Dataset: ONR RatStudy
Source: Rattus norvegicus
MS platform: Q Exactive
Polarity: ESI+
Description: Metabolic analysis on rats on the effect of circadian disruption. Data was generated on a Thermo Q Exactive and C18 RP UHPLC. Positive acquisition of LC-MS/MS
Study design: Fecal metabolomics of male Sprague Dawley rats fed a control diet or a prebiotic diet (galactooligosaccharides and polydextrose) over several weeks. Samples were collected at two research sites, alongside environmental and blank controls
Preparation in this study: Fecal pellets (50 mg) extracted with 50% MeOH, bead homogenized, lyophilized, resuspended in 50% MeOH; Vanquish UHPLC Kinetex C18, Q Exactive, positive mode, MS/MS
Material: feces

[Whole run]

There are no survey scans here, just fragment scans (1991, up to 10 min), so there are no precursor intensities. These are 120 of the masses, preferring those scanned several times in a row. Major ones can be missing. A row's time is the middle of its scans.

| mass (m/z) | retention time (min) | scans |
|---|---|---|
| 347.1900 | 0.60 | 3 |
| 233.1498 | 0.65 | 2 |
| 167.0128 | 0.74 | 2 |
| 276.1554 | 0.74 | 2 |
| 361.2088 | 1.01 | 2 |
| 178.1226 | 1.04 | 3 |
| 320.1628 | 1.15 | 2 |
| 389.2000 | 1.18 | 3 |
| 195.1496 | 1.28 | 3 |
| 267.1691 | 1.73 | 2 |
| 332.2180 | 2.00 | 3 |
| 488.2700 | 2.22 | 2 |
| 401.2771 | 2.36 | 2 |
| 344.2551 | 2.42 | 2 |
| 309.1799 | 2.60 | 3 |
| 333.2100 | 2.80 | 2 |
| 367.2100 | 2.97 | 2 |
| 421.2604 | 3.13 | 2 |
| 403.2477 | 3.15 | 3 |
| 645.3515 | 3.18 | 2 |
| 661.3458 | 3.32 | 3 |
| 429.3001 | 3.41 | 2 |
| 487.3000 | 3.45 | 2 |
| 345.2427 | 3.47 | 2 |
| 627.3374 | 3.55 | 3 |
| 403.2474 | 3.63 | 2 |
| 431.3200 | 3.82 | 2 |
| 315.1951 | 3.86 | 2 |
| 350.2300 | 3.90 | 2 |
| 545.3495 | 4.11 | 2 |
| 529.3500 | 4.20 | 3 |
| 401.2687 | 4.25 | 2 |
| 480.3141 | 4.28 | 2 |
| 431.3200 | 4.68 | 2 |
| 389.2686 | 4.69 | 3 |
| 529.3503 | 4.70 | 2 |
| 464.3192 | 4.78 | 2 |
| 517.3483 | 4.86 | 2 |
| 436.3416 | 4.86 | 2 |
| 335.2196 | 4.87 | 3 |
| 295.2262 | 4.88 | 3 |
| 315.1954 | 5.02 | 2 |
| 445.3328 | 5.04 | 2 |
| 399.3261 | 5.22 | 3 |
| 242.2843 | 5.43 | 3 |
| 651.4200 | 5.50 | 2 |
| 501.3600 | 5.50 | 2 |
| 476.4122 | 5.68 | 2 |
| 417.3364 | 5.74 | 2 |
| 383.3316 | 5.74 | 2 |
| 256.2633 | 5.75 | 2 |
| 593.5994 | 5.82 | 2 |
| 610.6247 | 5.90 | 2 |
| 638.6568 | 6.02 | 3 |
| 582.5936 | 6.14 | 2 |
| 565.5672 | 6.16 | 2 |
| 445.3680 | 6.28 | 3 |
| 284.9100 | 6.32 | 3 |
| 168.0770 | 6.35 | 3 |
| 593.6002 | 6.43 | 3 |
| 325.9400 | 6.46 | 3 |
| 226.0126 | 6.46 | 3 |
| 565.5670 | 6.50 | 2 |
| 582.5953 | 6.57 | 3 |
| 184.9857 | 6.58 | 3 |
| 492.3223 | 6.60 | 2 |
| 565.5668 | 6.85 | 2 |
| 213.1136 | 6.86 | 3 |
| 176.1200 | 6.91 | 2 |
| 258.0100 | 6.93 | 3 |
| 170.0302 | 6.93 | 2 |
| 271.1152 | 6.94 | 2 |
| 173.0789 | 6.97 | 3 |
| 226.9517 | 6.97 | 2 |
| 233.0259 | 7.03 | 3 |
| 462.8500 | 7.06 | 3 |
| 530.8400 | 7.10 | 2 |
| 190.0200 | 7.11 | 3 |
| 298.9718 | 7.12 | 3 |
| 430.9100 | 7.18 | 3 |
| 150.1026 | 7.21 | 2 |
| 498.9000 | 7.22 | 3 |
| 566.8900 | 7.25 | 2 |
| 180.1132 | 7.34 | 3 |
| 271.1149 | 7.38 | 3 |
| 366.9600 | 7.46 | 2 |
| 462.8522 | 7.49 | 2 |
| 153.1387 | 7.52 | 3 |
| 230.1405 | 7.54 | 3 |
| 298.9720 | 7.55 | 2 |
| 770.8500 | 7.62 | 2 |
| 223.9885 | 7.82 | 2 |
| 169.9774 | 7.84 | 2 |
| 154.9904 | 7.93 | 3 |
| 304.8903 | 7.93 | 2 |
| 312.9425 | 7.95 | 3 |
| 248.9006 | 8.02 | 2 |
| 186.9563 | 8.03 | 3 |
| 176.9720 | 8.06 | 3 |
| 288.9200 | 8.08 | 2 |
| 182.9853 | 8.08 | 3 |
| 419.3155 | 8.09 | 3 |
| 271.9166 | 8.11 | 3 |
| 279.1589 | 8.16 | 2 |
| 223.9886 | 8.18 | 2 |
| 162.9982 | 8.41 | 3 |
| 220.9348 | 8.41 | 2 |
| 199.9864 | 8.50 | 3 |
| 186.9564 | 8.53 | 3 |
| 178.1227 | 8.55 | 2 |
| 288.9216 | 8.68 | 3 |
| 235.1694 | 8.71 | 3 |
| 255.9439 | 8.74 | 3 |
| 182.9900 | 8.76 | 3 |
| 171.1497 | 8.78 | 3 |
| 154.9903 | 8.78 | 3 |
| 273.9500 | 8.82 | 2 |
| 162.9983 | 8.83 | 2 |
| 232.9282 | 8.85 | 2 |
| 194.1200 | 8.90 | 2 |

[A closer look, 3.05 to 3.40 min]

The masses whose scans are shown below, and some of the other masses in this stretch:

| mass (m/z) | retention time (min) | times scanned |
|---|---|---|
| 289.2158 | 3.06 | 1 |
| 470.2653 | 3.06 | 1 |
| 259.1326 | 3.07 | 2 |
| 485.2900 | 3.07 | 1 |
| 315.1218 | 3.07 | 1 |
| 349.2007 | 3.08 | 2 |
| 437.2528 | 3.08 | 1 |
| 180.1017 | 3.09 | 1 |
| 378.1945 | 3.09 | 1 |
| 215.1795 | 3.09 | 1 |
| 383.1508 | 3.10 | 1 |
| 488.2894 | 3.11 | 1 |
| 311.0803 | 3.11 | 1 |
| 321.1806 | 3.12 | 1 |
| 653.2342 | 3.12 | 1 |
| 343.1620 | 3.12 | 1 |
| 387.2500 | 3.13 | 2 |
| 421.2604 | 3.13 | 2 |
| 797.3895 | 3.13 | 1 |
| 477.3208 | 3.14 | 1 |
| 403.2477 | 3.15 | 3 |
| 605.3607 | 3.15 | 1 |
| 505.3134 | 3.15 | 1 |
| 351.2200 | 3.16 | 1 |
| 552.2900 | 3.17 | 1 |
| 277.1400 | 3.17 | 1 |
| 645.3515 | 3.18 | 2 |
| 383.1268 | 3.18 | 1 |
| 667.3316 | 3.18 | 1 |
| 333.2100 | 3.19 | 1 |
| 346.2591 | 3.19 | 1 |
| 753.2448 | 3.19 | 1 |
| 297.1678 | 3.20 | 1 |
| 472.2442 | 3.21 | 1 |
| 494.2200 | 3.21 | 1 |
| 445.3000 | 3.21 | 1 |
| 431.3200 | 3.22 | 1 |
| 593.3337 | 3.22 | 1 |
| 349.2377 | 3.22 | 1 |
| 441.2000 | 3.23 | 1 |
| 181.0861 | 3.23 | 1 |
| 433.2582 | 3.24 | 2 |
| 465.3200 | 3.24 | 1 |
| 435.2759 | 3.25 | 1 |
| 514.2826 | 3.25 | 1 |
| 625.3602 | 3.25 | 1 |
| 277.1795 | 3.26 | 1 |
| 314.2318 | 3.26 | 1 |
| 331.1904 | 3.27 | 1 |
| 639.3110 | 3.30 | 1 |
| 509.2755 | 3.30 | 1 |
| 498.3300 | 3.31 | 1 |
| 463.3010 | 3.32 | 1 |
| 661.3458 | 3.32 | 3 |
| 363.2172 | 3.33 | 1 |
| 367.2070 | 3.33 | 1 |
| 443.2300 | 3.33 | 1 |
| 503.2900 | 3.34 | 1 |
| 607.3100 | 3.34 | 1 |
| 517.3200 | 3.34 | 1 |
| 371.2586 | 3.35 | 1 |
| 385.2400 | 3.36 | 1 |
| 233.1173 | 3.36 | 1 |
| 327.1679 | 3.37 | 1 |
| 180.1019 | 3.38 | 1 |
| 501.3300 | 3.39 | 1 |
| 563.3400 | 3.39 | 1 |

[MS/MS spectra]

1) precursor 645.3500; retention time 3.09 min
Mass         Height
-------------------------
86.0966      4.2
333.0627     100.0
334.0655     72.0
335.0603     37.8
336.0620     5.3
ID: Ion formula probably C33H49N4O9+. This scan alone may not settle the call. Confidence 0.70.
Peak formulas, by exact mass:
86.0966 C5H12N+

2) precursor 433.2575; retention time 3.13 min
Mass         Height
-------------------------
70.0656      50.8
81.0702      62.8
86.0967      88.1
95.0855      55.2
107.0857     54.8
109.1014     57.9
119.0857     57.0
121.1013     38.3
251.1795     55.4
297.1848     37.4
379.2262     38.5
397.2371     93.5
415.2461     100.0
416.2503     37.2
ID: Losses from the precursor: H2O to 415.2461, 2 H2O to 397.2371, 3 H2O to 379.2262. Low-mass fragments fit 121.1013 C9H13+, 119.0857 C9H11+, 109.1014 C8H13+, 107.0857 C8H11+, 95.0855 C7H11+, 86.0967 C5H12N+, 81.0702 C6H9+, 70.0656 C4H8N+. Possible markers: 86.0967 (leucine or isoleucine immonium), 70.0656 (proline immonium).

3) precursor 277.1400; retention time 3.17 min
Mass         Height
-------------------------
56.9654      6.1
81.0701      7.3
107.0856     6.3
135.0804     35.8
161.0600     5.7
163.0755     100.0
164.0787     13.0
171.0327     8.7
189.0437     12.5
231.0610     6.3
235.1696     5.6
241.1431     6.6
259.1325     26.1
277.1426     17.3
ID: Formula candidates: C11H21N2O6+ 0.87. If right, neutral C11H20N2O6, [M+H]+. Assuming C11H21N2O6+: peaks explained: 163.0755 C10H11O2+, 161.0600 C10H9O2+, 135.0804 C9H11O+, 107.0856 C8H11+, 81.0701 C6H9+.

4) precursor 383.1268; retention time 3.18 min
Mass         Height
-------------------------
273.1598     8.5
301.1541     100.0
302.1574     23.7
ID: Formula candidates: C17H23N2O6S+ 0.13.

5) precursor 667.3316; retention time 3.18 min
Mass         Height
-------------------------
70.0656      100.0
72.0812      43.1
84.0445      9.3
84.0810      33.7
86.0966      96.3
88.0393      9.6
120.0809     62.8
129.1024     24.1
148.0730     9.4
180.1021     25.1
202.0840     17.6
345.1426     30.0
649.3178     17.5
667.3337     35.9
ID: Likely formula C33H48N4O9 ([M+Na]+, ion C33H48N4NaO9+). This scan alone may not settle the call. Confidence 0.72.
Peak formulas, by exact mass:
667.3337 C33H48N4NaO9+ (precursor)
649.3178 C33H46N4NaO8+
202.0840 C10H13NNaO2+
180.1021 C10H14NO2+
148.0730 C7H11NNaO+
129.1024 C6H13N2O+
120.0809 C8H10N+
88.0393 C3H6NO2+
86.0966 C5H12N+
84.0810 C5H10N+
84.0445 C4H6NO+
72.0812 C4H10N+
70.0656 C4H8N+

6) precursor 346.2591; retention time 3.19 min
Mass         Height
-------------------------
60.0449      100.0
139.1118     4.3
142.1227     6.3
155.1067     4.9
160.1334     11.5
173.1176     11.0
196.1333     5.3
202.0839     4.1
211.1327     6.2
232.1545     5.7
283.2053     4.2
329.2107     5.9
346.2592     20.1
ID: Low-mass fragments fit 60.0449 C2H6NO+. Formula candidates: C18H36NO5+ 0.42.

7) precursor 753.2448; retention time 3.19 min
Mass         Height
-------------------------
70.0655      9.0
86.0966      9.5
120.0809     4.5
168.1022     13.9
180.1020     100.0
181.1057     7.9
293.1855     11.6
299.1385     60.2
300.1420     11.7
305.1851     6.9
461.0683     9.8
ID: Low-mass fragments fit 86.0966 C5H12N+, 70.0655 C4H8N+.

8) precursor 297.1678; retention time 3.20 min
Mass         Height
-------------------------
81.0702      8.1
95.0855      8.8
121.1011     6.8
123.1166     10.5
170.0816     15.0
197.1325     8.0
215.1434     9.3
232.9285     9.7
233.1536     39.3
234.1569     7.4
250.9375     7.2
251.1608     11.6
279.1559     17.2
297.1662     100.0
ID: Low-mass fragments fit 123.1166 C9H15+, 121.1011 C9H13+, 95.0855 C7H11+, 81.0702 C6H9+.

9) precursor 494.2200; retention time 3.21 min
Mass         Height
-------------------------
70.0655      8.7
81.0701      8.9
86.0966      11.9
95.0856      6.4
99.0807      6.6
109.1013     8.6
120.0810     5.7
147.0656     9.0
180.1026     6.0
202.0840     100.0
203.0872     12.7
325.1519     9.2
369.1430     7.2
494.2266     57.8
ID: Low-mass fragments fit 120.0810 C8H10N+, 109.1013 C8H13+, 95.0856 C7H11+, 86.0966 C5H12N+, 81.0701 C6H9+, 70.0655 C4H8N+.

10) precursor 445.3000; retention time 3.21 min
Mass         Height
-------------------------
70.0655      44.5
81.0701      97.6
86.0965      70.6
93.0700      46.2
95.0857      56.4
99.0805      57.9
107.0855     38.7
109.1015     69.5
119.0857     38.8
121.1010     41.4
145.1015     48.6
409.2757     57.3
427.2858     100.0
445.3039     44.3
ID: Low-mass fragments fit 145.1015 C11H13+, 121.1010 C9H13+, 119.0857 C9H11+, 109.1015 C8H13+, 107.0855 C8H11+, 95.0857 C7H11+, 93.0700 C7H9+, 86.0965 C5H12N+, 81.0701 C6H9+, 70.0655 C4H8N+. Possible markers: 86.0965 (leucine or isoleucine immonium), 70.0655 (proline immonium).

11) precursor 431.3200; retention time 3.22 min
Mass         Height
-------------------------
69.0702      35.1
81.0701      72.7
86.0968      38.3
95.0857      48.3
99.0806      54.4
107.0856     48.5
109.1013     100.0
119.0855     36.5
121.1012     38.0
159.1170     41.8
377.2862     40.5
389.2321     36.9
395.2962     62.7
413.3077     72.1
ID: Low-mass fragments fit 159.1170 C12H15+, 121.1012 C9H13+, 119.0855 C9H11+, 109.1013 C8H13+, 107.0856 C8H11+, 95.0857 C7H11+, 86.0968 C5H12N+, 81.0701 C6H9+, 69.0702 C5H9+. Possible markers: 86.0968 (leucine or isoleucine immonium).

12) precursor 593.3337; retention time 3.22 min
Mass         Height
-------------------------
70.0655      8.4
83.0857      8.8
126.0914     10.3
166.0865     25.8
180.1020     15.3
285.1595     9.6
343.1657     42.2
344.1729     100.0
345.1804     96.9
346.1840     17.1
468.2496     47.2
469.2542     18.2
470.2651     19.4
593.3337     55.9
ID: Likely formula C33H44N4O6 ([M+H]+, ion C33H45N4O6+). Confidence 0.83.
Candidates for C33H44N4O6 [M+H]+, with the chance of each:
CCC1=C(C)C(=O)NC1CC1=NC(=Cc2[nH]c(CC3NC(=O)C(CC)C3C)c(C)c2CCC(=O)O)C(CCC(=O)O)=C1C (in silico) (0.12)
CCC=C(C)C(Cc1[nH]c(C=C2N=C(CC3NC(=O)C(C)=C3CC)C(C)=C2CCC(=O)O)c(CCC(=O)O)c1C)NC=O (0.04)
something else (0.84)
Peak formulas, by exact mass:
593.3337 C33H45N4O6+ (precursor)
470.2651 C26H36N3O5+
468.2496 C26H34N3O5+
345.1804 C19H25N2O4+
344.1729 C19H24N2O4+•
343.1657 C19H23N2O4+
285.1595 C17H21N2O2+
180.1020 C10H14NO2+
166.0865 C9H12NO2+
126.0914 C7H12NO+
83.0857 C6H11+
70.0655 C4H8N+

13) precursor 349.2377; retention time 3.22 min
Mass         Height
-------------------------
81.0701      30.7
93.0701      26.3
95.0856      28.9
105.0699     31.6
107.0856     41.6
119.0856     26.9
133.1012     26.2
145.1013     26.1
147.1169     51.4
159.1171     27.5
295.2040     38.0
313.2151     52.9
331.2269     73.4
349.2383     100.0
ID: [M+H]+ of C21H32O4; a weak lead is Alfadolone, CC12CC(=O)C3C(CCC4CC(O)CCC43C)C1CCC2C(=O)CO or something close to it. Confidence 0.68.
Candidates for C21H32O4 [M+H]+, with the chance of each:
Alfadolone, CC12CC(=O)C3C(CCC4CC(O)CCC43C)C1CCC2C(=O)CO (0.46)
CC(=O)C1(O)CCC2C3CCC4CC(O)CCC4(C)C3C(=O)CC21C (0.20)
CC(=O)C1CCC2C3CCC4CC(O)C(O)CC4(C)C3C(=O)CC12C (0.07)
something else (0.27)
Peak formulas, by exact mass:
349.2383 C21H33O4+ (precursor)
331.2269 C21H31O3+
313.2151 C21H29O2+
295.2040 C21H27O+
159.1171 C12H15+
147.1169 C11H15+
145.1013 C11H13+
133.1012 C10H13+
119.0856 C9H11+
107.0856 C8H11+
105.0699 C8H9+
95.0856 C7H11+
93.0701 C7H9+
81.0701 C6H9+

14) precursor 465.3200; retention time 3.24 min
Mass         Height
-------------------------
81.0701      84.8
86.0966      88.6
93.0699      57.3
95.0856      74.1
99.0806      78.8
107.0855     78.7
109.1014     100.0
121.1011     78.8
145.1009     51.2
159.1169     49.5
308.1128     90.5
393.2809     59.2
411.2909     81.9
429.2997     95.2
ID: Losses from the precursor: 2 H2O to 429.2997. Low-mass fragments fit 159.1169 C12H15+, 145.1009 C11H13+, 121.1011 C9H13+, 109.1014 C8H13+, 107.0855 C8H11+, 95.0856 C7H11+, 93.0699 C7H9+, 86.0966 C5H12N+, 81.0701 C6H9+. Possible markers: 86.0966 (leucine or isoleucine immonium).

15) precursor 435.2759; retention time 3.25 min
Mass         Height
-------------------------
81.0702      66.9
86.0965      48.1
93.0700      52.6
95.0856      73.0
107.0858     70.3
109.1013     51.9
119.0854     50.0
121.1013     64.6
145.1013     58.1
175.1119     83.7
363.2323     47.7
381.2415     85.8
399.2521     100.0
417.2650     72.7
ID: Losses from the precursor: H2O to 417.2650. Low-mass fragments fit 145.1013 C11H13+, 121.1013 C9H13+, 119.0854 C9H11+, 109.1013 C8H13+, 107.0858 C8H11+, 95.0856 C7H11+, 93.0700 C7H9+, 86.0965 C5H12N+, 81.0702 C6H9+. Possible markers: 86.0965 (leucine or isoleucine immonium).

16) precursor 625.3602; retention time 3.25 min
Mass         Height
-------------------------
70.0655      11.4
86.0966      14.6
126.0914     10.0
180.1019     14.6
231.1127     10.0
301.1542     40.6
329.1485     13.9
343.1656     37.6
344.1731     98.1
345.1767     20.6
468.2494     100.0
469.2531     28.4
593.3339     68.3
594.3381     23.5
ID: Likely formula C34H48N4O7 ([M+H]+, ion C34H49N4O7+). Confidence 0.96.
Peak formulas, by exact mass:
593.3339 C33H45N4O6+
468.2494 C26H34N3O5+
344.1731 C19H24N2O4+•
343.1656 C19H23N2O4+
329.1485 C18H21N2O4+
301.1542 C17H21N2O3+
231.1127 C13H15N2O2+
180.1019 C10H14NO2+
126.0914 C7H12NO+
86.0966 C5H12N+
70.0655 C4H8N+

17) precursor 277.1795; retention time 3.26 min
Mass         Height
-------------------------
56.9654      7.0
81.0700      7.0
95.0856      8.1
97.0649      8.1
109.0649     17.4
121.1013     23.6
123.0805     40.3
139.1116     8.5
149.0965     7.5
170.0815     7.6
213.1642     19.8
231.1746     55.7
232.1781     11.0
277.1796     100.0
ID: Tentatively 13-Keto-8(14)-Podocarpen-18-oic acid, CC1(C(=O)O)CCCC2(C)C3CCC(=O)C=C3CCC12 (C17H24O3, [M+H]+). Confidence 0.60.
Candidates for C17H24O3 [M+H]+, with the chance of each:
13-Keto-8(14)-Podocarpen-18-oic acid, CC1(C(=O)O)CCCC2(C)C3CCC(=O)C=C3CCC12 (0.60)
CC1(C(=O)O)CCC2C(CCC3=CC(=O)CCC32C)C1 (0.04)
CC(C)=C1CC(C)(C(=O)O)C23CCCC12CC(=O)CC3 (0.03)
something else (0.33)
Peak formulas, by exact mass:
277.1796 C17H25O3+ (precursor)
231.1746 C16H23O+
213.1642 C16H21+
149.0965 C10H13O+
139.1116 C9H15O+
123.0805 C8H11O+
121.1013 C9H13+
109.0649 C7H9O+
97.0649 C6H9O+
95.0856 C7H11+
81.0700 C6H9+

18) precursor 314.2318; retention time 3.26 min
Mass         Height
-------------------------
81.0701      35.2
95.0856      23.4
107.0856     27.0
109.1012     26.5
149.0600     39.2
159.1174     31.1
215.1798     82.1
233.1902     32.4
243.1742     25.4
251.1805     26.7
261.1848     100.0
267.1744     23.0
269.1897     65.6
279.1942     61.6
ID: Likely formula C17H28O4 ([M+NH4]+, ion C17H32NO4+). Confidence 0.86.
Peak formulas, by exact mass:
279.1942 C17H27O3+
261.1848 C17H25O2+
243.1742 C17H23O+
233.1902 C16H25O+
215.1798 C16H23+
159.1174 C12H15+
149.0600 C9H9O2+
109.1012 C8H13+
107.0856 C8H11+
95.0856 C7H11+
81.0701 C6H9+

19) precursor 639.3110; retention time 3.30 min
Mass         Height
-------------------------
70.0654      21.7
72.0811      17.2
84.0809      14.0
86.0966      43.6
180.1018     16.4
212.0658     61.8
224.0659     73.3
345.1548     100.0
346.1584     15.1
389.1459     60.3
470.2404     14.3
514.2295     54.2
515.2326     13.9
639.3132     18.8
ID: Low-mass fragments fit 86.0966 C5H12N+, 84.0809 C5H10N+, 72.0811 C4H10N+, 70.0654 C4H8N+. Possible markers: 86.0966 (leucine or isoleucine immonium), 70.0654 (proline immonium).

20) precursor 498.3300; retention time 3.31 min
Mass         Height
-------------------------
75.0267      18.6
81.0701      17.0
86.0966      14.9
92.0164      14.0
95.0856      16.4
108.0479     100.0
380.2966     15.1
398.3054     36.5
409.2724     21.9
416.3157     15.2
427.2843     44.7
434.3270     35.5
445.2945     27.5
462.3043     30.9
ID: Low-mass fragments fit 95.0856 C7H11+, 86.0966 C5H12N+, 81.0701 C6H9+.

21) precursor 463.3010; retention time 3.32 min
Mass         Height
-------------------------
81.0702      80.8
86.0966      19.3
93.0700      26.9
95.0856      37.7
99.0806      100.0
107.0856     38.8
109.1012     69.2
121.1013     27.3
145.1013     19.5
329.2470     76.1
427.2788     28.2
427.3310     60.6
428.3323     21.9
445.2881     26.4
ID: Losses from the precursor: 2 H2O to 427.2788. Low-mass fragments fit 145.1013 C11H13+, 121.1013 C9H13+, 109.1012 C8H13+, 107.0856 C8H11+, 95.0856 C7H11+, 93.0700 C7H9+, 86.0966 C5H12N+, 81.0702 C6H9+. Possible markers: 86.0966 (leucine or isoleucine immonium). Formula candidates: C26H43N2O3S+ 0.17.

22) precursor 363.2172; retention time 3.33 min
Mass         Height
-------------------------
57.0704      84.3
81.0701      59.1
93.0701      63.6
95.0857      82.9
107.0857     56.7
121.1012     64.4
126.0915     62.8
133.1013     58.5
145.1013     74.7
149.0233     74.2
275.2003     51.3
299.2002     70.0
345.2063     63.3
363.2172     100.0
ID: The ion is C21H31O5+. Confidence 1.00.
Peak formulas, by exact mass:
363.2172 C21H31O5+ (precursor)
345.2063 C21H29O4+
299.2002 C20H27O2+
275.2003 C18H27O2+
149.0233 C8H5O3+
145.1013 C11H13+
133.1013 C10H13+
121.1012 C9H13+
107.0857 C8H11+
95.0857 C7H11+
93.0701 C7H9+
81.0701 C6H9+
57.0704 C4H9+

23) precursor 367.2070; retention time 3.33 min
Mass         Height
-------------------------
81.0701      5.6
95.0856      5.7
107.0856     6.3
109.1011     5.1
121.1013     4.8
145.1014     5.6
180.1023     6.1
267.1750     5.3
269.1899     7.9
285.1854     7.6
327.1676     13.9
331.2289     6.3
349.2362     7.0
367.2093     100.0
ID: Ion formula probably C18H32NaO6+. This scan alone may not settle the call. Confidence 0.56.
Peak formulas, by exact mass:
367.2093 C18H32NaO6+ (precursor)
145.1014 C11H13+
121.1013 C9H13+
109.1011 C8H13+
107.0856 C8H11+
95.0856 C7H11+
81.0701 C6H9+

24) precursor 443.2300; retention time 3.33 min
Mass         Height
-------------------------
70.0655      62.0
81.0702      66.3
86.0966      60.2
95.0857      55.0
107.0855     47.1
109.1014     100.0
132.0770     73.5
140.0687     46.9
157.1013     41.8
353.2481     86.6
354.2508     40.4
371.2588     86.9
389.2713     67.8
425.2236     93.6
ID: Low-mass fragments fit 157.1013 C12H13+, 109.1014 C8H13+, 107.0855 C8H11+, 95.0857 C7H11+, 86.0966 C5H12N+, 81.0702 C6H9+, 70.0655 C4H8N+. Possible markers: 86.0966 (leucine or isoleucine immonium), 70.0655 (proline immonium).

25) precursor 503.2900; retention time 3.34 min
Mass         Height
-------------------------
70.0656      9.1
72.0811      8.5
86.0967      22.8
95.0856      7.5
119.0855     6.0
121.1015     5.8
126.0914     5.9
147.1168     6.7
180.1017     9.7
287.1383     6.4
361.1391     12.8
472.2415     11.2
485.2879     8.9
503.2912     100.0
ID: Low-mass fragments fit 147.1168 C11H15+, 121.1015 C9H13+, 119.0855 C9H11+, 95.0856 C7H11+, 86.0967 C5H12N+, 72.0811 C4H10N+, 70.0656 C4H8N+. Possible markers: 86.0967 (leucine or isoleucine immonium), 70.0656 (proline immonium).

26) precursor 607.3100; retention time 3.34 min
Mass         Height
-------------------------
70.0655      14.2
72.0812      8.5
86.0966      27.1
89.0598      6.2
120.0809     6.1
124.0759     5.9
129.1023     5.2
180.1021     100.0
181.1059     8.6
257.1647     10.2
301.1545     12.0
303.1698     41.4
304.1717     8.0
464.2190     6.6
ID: Likely formula C33H42N4O7 ([M+H]+, ion C33H43N4O7+). Confidence 0.88.
Peak formulas, by exact mass:
464.2190 C26H30N3O5+
303.1698 C17H23N2O3+
301.1545 C17H21N2O3+
257.1647 C16H21N2O+
180.1021 C10H14NO2+
129.1023 C6H13N2O+
124.0759 C7H10NO+
120.0809 C8H10N+
86.0966 C5H12N+
72.0812 C4H10N+
70.0655 C4H8N+

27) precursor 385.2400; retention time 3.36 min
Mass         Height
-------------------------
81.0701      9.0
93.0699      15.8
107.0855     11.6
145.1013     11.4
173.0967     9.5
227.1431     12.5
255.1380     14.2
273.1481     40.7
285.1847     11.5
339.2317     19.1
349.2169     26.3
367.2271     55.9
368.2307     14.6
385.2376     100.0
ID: The ion is C24H33O4+. Confidence 1.00. Class: Steroids and steroid derivatives.
Peak formulas, by exact mass:
385.2376 C24H33O4+ (precursor)
367.2271 C24H31O3+
349.2169 C24H29O2+
339.2317 C23H31O2+
285.1847 C19H25O2+
273.1481 C17H21O3+
255.1380 C17H19O2+
227.1431 C16H19O+
173.0967 C12H13O+
145.1013 C11H13+
107.0855 C8H11+
93.0699 C7H9+
81.0701 C6H9+

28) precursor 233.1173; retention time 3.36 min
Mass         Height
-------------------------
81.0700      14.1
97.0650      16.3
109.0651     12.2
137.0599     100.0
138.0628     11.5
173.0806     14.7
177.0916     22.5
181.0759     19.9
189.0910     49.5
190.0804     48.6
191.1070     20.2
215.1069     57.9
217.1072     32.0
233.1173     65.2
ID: The ion is C14H17O3+. Confidence 1.00.
Candidates for C14H18O4 [M+H-H2O]+, with the chance of each:
delta-CEHC, Cc1cc(O)cc2c1OC(C)(CCC(=O)O)CC2 (0.15)
something else (0.85)
Peak formulas, by exact mass:
233.1173 C14H17O3+ (precursor)
215.1069 C14H15O2+
191.1070 C12H15O2+
189.0910 C12H13O2+
177.0916 C11H13O2+
137.0599 C8H9O2+
109.0651 C7H9O+
97.0650 C6H9O+
81.0700 C6H9+

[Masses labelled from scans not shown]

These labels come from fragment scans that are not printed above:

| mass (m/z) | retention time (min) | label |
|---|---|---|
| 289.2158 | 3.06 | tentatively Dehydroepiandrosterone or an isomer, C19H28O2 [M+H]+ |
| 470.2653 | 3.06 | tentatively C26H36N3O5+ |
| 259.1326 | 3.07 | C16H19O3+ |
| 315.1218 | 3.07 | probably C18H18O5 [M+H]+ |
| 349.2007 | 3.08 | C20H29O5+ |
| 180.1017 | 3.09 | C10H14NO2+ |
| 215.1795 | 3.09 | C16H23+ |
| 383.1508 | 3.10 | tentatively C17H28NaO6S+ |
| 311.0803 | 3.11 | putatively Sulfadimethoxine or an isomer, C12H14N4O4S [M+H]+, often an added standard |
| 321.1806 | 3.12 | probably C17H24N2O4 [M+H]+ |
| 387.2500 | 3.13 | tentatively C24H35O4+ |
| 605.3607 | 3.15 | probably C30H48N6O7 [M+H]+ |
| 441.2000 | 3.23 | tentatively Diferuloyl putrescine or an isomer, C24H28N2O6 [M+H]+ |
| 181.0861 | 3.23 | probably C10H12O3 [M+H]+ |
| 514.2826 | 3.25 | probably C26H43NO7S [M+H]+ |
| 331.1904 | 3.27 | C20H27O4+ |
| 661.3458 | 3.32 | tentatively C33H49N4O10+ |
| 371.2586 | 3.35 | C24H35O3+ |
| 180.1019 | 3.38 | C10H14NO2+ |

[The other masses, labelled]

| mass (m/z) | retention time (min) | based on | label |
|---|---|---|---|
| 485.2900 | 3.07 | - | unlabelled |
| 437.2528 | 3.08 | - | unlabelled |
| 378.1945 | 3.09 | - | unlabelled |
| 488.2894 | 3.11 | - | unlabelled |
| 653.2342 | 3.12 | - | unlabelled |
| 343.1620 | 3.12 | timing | probably [M+Na]+ of the molecule that gives 321.1806 (C17H24N2O4) |
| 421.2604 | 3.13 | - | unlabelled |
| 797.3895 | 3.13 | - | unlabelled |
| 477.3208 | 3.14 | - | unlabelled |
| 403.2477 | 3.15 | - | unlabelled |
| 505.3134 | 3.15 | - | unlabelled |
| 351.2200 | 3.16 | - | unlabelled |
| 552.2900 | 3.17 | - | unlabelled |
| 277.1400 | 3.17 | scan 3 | unlabelled |
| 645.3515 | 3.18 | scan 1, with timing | probably [M+H]+ of the molecule that gives 667.3316 (C33H48N4O9) |
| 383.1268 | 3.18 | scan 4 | unlabelled |
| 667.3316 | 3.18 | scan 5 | probably C33H48N4O9 [M+Na]+ |
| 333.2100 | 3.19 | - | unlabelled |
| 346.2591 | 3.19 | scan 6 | unlabelled |
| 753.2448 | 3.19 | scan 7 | unlabelled |
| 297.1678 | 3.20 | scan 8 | unlabelled |
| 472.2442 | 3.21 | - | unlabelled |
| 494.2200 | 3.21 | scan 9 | unlabelled |
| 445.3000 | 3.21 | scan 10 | unlabelled |
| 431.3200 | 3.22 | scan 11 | unlabelled |
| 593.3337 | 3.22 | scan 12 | probably C33H44N4O6 [M+H]+ |
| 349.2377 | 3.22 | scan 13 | tentatively Alfadolone or an isomer, C21H32O4 [M+H]+ |
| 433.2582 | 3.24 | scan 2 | unlabelled |
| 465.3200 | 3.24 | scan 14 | unlabelled |
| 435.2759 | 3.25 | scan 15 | unlabelled |
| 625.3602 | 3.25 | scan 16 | probably C34H48N4O7 [M+H]+ |
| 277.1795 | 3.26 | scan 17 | tentatively 13-Keto-8(14)-Podocarpen-18-oic acid, C17H24O3 [M+H]+ |
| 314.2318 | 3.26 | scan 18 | probably C17H28O4 [M+NH4]+ |
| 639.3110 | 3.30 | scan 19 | unlabelled |
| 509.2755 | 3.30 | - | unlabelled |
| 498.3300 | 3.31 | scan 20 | unlabelled |
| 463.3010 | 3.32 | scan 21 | unlabelled |
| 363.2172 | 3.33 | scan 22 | C21H31O5+ |
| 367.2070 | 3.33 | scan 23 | tentatively C18H32NaO6+ |
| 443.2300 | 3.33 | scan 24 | unlabelled |
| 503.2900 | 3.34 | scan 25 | unlabelled |
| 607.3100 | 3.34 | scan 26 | probably C33H42N4O7 [M+H]+ |
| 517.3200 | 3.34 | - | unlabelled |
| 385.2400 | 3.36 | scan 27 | C24H33O4+ |
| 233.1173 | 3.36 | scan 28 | C14H17O3+ |
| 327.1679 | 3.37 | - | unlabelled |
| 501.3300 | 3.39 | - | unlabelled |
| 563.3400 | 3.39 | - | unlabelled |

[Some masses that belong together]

- At 3.12 min, 2 masses probably come from one molecule, C17H24N2O4: 321.1806 [M+H]+ and 343.1620 [M+Na]+.
- At 3.18 min, 2 masses probably come from one molecule, C33H48N4O9: 667.3316 [M+Na]+ and 645.3515 [M+H]+.